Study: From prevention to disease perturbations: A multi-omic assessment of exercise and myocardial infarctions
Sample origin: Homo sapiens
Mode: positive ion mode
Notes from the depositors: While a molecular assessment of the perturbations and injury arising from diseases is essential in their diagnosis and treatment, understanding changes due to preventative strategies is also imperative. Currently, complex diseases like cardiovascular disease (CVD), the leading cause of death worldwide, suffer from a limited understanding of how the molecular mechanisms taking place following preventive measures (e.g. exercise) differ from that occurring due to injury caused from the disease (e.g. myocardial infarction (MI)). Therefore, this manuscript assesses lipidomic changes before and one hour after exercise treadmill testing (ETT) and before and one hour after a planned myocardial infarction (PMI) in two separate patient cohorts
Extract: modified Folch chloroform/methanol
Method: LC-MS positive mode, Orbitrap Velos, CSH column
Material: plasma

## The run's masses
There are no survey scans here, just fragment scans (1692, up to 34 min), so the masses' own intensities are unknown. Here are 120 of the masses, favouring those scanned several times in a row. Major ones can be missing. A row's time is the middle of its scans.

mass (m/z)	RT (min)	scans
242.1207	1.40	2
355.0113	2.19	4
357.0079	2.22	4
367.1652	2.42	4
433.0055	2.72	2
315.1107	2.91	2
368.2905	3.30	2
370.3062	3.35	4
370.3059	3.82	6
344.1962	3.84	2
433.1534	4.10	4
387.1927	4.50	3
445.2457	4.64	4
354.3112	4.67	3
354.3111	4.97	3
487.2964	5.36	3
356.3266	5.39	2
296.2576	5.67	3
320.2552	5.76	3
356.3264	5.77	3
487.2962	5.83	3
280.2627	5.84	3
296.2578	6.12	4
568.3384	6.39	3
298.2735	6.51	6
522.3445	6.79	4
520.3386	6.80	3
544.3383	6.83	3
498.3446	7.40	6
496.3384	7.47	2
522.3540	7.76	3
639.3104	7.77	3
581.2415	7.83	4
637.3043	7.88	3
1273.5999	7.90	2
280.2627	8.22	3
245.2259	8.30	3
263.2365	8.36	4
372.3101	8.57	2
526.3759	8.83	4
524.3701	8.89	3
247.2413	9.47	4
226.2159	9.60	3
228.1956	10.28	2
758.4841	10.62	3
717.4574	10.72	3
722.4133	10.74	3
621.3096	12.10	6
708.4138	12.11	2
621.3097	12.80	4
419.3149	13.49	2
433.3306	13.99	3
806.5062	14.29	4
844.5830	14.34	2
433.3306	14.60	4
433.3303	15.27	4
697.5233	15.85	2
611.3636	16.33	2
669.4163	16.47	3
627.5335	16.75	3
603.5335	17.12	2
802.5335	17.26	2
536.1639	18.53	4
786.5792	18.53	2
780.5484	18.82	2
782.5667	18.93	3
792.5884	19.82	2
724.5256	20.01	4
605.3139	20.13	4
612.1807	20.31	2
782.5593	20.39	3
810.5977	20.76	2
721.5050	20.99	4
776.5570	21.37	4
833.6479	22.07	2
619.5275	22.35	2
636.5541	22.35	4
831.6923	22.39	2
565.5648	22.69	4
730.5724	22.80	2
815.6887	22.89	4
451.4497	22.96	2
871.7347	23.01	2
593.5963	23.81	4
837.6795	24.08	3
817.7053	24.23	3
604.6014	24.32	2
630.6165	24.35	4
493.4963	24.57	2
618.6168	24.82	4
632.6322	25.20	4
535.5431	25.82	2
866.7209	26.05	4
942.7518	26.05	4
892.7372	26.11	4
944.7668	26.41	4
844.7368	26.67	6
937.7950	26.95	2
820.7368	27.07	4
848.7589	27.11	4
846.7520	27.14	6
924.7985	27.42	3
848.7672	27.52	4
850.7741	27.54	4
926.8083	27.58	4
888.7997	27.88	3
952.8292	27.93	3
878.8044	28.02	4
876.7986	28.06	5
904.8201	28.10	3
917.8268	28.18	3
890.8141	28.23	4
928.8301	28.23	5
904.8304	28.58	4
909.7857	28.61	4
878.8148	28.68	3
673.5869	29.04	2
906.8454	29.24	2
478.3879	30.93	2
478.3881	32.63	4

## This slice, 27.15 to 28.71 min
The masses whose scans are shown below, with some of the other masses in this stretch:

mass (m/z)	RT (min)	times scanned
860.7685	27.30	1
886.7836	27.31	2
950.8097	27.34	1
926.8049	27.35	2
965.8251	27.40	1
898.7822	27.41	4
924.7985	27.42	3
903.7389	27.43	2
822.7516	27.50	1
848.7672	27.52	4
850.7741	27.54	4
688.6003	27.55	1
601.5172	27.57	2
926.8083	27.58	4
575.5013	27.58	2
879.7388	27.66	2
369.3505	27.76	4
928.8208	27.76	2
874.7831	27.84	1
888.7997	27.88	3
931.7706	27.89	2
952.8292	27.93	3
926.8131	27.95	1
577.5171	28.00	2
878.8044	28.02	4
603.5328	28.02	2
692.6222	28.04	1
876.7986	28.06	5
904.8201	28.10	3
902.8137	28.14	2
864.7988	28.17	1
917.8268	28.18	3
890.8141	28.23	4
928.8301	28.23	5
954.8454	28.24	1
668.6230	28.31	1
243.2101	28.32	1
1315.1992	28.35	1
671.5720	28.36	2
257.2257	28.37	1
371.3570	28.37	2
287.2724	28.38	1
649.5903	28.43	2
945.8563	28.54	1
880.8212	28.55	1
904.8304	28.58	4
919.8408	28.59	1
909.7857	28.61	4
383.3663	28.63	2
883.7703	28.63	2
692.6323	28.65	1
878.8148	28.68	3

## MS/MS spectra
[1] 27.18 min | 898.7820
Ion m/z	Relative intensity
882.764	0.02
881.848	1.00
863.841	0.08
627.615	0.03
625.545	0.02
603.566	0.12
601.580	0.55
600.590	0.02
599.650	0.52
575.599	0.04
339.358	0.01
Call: Tentative composition C57H104NO6+. This scan alone may not settle the call.

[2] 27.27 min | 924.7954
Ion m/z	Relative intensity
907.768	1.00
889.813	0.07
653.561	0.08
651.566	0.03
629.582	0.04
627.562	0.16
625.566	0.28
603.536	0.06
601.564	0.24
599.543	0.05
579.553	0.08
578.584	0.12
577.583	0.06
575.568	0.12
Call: Tentative composition C59H106NO6+. This scan alone may not settle the call.

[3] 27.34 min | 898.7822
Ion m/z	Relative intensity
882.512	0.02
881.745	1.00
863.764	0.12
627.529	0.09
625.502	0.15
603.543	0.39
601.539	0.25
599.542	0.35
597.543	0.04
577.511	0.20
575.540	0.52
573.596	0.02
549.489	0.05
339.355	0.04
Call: Tentative composition C57H104NO6+.

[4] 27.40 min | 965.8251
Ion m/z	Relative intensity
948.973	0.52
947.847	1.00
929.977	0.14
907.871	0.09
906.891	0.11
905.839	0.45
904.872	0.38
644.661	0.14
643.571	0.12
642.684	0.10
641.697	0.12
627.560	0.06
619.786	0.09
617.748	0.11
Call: Tentative composition C61H109N2O6+. Another ion of the same compound would help confirm this.

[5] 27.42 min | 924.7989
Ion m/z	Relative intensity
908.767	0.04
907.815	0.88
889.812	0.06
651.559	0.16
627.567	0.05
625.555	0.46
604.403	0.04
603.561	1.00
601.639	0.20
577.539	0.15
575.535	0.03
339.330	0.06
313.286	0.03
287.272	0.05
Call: Tentative composition C59H106NO6+.

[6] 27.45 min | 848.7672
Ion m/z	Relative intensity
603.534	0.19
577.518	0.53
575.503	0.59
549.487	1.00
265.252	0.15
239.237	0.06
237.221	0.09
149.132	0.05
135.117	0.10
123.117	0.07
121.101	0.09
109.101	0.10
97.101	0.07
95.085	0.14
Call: triacylglycerol; TG 50:2; C53H98O6; [M+NH4]+.
Peak formulas, by exact mass:
  603.534: C39H71O4+
  577.518: C37H69O4+
  575.503: C37H67O4+
  549.487: C35H65O4+
  265.252: C18H33O+
  239.237: C16H31O+
  237.221: C16H29O+
  149.132: C11H17+
  135.117: C10H15+
  123.117: C9H15+
  121.101: C9H13+
  109.101: C8H13+
  97.101: C7H13+
  95.085: C7H11+

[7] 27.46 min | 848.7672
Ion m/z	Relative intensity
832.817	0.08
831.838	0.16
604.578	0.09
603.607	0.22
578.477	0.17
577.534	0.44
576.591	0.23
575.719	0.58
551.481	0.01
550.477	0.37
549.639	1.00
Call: The ion is C53H102NO6+. This scan alone may not settle the call.

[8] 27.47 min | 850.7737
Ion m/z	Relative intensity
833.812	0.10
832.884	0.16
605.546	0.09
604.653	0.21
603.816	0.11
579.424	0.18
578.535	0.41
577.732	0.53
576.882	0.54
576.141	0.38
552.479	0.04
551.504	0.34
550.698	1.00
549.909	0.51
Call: Tentative composition C53H102NO6+. What was isolated is the M+2 isotope of that ion.

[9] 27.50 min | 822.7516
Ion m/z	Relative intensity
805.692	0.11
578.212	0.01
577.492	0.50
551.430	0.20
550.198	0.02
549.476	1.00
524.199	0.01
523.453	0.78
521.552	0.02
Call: The ion is C51H100NO6+. This scan alone may not settle the call. Much of the strong signal is not assigned to this ion.

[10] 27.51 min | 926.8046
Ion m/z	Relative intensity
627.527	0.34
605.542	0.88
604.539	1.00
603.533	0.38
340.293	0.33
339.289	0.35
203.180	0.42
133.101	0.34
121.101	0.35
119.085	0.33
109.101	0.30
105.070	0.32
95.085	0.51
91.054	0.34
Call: Tentative composition C59H106NO6+. What was isolated is the M+2 isotope of that ion.

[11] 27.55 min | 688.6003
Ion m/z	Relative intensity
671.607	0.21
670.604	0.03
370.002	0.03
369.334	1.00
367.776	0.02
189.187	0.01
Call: Tentative composition C47H78NO2+. Much of the strong signal is not assigned to this ion.

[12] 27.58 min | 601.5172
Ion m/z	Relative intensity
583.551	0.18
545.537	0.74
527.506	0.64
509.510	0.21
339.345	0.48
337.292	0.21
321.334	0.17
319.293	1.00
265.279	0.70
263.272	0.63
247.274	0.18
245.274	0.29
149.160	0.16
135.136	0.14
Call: Tentative composition C39H69O4+. Much of the strong signal is not assigned to this ion.

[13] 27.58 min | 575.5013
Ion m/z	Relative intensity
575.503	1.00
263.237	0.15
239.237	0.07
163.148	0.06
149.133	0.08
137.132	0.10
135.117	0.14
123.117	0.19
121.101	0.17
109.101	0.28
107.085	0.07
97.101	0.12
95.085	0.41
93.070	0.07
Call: The ion is C37H67O4+.
Peak formulas, by exact mass:
  575.503: C37H67O4+ precursor
  263.237: C18H31O+
  239.237: C16H31O+
  163.148: C12H19+
  149.133: C11H17+
  137.132: C10H17+
  135.117: C10H15+
  123.117: C9H15+
  121.101: C9H13+
  109.101: C8H13+
  107.085: C8H11+
  97.101: C7H13+
  95.085: C7H11+
  93.070: C7H9+

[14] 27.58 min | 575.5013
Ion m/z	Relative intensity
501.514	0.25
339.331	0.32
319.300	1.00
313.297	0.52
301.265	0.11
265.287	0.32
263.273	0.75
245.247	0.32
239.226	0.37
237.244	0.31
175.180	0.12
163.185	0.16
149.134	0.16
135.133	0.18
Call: Tentative composition C37H67O4+.

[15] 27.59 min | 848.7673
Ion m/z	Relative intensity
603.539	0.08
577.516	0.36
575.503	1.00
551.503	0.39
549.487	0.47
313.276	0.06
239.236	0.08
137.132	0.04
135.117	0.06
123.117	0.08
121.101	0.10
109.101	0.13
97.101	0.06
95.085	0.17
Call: Level 3: TG 50:2 | C53H98O6 | [M+NH4]+.
Peak formulas, by exact mass:
  575.503: C37H67O4+
  551.503: C35H67O4+
  549.487: C35H65O4+
  239.236: C16H31O+
  137.132: C10H17+
  135.117: C10H15+
  123.117: C9H15+
  121.101: C9H13+
  109.101: C8H13+
  97.101: C7H13+
  95.085: C7H11+

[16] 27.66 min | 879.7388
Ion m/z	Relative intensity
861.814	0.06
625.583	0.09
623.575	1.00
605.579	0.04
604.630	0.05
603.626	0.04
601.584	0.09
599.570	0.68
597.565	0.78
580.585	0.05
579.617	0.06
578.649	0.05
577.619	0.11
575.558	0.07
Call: The ion is C55H100NaO6+. This scan alone may not settle the call.

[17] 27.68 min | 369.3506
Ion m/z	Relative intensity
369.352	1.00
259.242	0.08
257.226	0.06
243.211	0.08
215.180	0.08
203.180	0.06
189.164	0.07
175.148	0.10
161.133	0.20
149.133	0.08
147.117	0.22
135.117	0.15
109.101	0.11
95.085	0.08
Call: The ion is C27H45+. Class: Steroids and steroid derivatives.
Peak formulas, by exact mass:
  369.352: C27H45+ precursor
  259.242: C19H31+
  257.226: C19H29+
  243.211: C18H27+
  215.180: C16H23+
  203.180: C15H23+
  189.164: C14H21+
  175.148: C13H19+
  161.133: C12H17+
  149.133: C11H17+
  147.117: C11H15+
  135.117: C10H15+
  109.101: C8H13+
  95.085: C7H11+

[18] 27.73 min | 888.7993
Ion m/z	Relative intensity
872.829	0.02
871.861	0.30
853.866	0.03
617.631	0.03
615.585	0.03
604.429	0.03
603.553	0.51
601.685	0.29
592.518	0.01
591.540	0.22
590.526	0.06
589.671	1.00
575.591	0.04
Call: The ion is C56H106NO6+.

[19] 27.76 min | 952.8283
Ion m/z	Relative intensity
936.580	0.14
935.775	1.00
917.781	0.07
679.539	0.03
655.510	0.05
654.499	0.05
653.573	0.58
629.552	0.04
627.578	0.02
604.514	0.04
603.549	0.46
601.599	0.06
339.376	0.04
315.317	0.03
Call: The ion is C61H110NO6+. This scan alone may not settle the call. Much of the strong signal is not assigned to this ion.

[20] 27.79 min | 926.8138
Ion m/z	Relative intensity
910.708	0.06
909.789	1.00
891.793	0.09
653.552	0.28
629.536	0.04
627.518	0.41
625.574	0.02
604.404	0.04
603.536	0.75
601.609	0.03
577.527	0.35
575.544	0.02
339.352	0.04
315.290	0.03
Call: Tentative composition C59H108NO6+.
Peak formulas, by exact mass:
  909.789: C59H105O6+
  653.552: C43H73O4+
  603.536: C39H71O4+

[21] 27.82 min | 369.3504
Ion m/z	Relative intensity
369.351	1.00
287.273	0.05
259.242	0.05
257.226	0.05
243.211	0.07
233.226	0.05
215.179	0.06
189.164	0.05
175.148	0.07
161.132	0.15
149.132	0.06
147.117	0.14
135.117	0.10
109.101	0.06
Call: The ion is C27H45+.
Peak formulas, by exact mass:
  369.351: C27H45+ precursor
  287.273: C21H35+
  259.242: C19H31+
  257.226: C19H29+
  243.211: C18H27+
  233.226: C17H29+
  215.179: C16H23+
  189.164: C14H21+
  175.148: C13H19+
  161.132: C12H17+
  149.132: C11H17+
  147.117: C11H15+
  135.117: C10H15+
  109.101: C8H13+

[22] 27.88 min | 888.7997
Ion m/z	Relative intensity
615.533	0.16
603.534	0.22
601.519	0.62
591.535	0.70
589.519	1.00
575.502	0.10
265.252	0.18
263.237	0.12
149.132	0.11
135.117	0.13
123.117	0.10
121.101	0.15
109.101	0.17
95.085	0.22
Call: [M+NH4]+ of TG 53:3, C56H102O6 (rule-based lipid annotation). Sum composition; the individual chains are not resolved.
Peak formulas, by exact mass:
  615.533: C40H71O4+
  603.534: C39H71O4+
  601.519: C39H69O4+
  591.535: C38H71O4+
  589.519: C38H69O4+
  575.502: C37H67O4+
  265.252: C18H33O+
  263.237: C18H31O+
  149.132: C11H17+
  135.117: C10H15+
  123.117: C9H15+
  121.101: C9H13+
  109.101: C8H13+
  95.085: C7H11+

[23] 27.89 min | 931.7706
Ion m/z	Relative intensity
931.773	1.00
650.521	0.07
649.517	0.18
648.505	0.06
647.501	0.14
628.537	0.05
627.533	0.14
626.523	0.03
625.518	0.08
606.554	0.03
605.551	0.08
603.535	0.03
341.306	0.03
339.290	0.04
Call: Likely formula C59H104O6 ([M+Na]+, ion C59H104NaO6+). Class: Glycerolipids.
Peak formulas, by exact mass:
  931.773: C59H104NaO6+ precursor
  647.501: C41H68NaO4+
  605.551: C39H73O4+
  603.535: C39H71O4+
  341.306: C21H41O3+
  339.290: C21H39O3+

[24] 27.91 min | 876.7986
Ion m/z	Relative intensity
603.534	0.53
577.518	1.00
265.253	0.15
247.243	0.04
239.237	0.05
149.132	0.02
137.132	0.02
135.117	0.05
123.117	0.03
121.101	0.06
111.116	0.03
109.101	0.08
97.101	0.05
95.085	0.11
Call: [M+NH4]+ of TG 52:2, C55H102O6 (rule-based lipid annotation).
Peak formulas, by exact mass:
  603.534: C39H71O4+
  577.518: C37H69O4+
  265.253: C18H33O+
  247.243: C18H31+
  239.237: C16H31O+
  135.117: C10H15+
  121.101: C9H13+
  109.101: C8H13+
  97.101: C7H13+
  95.085: C7H11+

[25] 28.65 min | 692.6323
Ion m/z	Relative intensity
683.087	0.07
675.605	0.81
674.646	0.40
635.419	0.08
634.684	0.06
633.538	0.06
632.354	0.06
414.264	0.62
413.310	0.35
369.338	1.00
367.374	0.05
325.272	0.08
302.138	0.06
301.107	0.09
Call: Tentative composition C47H82NO2+.
Peak formulas, by exact mass:
  675.605: C47H79O2+
  369.338: C26H43N+•

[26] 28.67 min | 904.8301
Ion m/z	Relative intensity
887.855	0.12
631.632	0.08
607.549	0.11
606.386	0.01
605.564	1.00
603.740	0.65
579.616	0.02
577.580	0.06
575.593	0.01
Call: The ion is C57H110NO6+. This scan alone may not settle the call.

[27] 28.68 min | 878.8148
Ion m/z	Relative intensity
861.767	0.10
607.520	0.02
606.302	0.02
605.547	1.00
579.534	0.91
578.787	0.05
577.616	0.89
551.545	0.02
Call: The ion is C55H108NO6+. Class: Glycerolipids. This scan alone may not settle the call.
Peak formulas, by exact mass:
  579.534: C37H71O4+

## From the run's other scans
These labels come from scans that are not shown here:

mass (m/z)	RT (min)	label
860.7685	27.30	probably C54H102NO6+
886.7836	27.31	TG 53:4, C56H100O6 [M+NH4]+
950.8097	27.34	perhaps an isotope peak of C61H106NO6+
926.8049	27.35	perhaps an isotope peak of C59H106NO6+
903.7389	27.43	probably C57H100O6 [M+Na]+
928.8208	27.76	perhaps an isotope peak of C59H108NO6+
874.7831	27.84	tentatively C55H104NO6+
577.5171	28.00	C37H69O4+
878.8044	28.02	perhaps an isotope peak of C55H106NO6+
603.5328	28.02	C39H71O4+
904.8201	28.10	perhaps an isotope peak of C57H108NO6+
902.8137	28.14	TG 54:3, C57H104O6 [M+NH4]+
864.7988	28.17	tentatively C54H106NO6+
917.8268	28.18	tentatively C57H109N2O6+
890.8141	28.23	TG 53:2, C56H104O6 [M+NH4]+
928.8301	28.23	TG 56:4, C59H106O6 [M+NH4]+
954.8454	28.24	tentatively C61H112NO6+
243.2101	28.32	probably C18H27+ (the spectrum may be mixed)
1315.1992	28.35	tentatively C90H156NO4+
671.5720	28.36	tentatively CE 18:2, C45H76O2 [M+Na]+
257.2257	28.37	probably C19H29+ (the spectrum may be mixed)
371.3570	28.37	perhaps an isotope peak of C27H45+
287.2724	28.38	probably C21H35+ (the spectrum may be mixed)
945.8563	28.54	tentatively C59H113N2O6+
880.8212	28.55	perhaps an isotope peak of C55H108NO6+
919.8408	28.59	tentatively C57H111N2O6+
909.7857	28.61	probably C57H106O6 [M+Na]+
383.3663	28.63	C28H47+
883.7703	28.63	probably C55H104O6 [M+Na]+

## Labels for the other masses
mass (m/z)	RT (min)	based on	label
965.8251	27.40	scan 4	tentatively C61H109N2O6+
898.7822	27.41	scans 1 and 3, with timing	probably [M+NH4]+ of the molecule that gives 903.7389 (C57H100O6)
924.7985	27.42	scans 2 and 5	tentatively C59H106NO6+
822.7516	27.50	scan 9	probably C51H100NO6+ (the spectrum may be mixed)
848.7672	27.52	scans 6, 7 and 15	TG 50:2, C53H98O6 [M+NH4]+
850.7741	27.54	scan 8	perhaps an isotope peak of C53H102NO6+
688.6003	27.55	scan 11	tentatively C47H78NO2+ (the spectrum may be mixed)
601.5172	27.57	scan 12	tentatively C39H69O4+ (the spectrum may be mixed)
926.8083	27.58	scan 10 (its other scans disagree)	perhaps an isotope peak of C59H106NO6+
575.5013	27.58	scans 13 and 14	C37H67O4+
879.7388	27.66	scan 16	probably C55H100NaO6+
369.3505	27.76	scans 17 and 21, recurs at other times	C27H45+ (perhaps background, or a peak's tail)
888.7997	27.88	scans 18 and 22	TG 53:3, C56H102O6 [M+NH4]+
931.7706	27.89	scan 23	probably C59H104O6 [M+Na]+
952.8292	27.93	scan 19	probably C61H110NO6+ (the spectrum may be mixed)
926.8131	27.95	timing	probably [M+NH4]+ of the molecule that gives 931.7706 (C59H104O6)
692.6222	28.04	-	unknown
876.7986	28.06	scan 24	TG 52:2, C55H102O6 [M+NH4]+
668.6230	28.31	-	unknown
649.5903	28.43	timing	probably [M+H]+ of the molecule that gives 671.5720 (tentatively CE 18:2)
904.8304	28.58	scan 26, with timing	probably [M+NH4]+ of the molecule that gives 909.7857 (C57H106O6)
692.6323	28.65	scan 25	tentatively C47H82NO2+
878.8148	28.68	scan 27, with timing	probably [M+NH4]+ of the molecule that gives 883.7703 (C55H104O6)

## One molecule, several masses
- At 27.43 min, 2 masses probably come from one molecule, C57H100O6: 903.7389 [M+Na]+ and 898.7822 [M+NH4]+.
- At 27.89 min, 2 masses probably come from one molecule, C59H104O6: 931.7706 [M+Na]+ and 926.8131 [M+NH4]+.
- At 28.36 min, 2 masses probably come from one molecule, tentatively CE 18:2 (C45H76O2): 671.5720 [M+Na]+ and 649.5903 [M+H]+.
- At 28.61 min, 2 masses probably come from one molecule, C57H106O6: 909.7857 [M+Na]+ and 904.8304 [M+NH4]+.
- At 28.63 min, 2 masses probably come from one molecule, C55H104O6: 883.7703 [M+Na]+ and 878.8148 [M+NH4]+.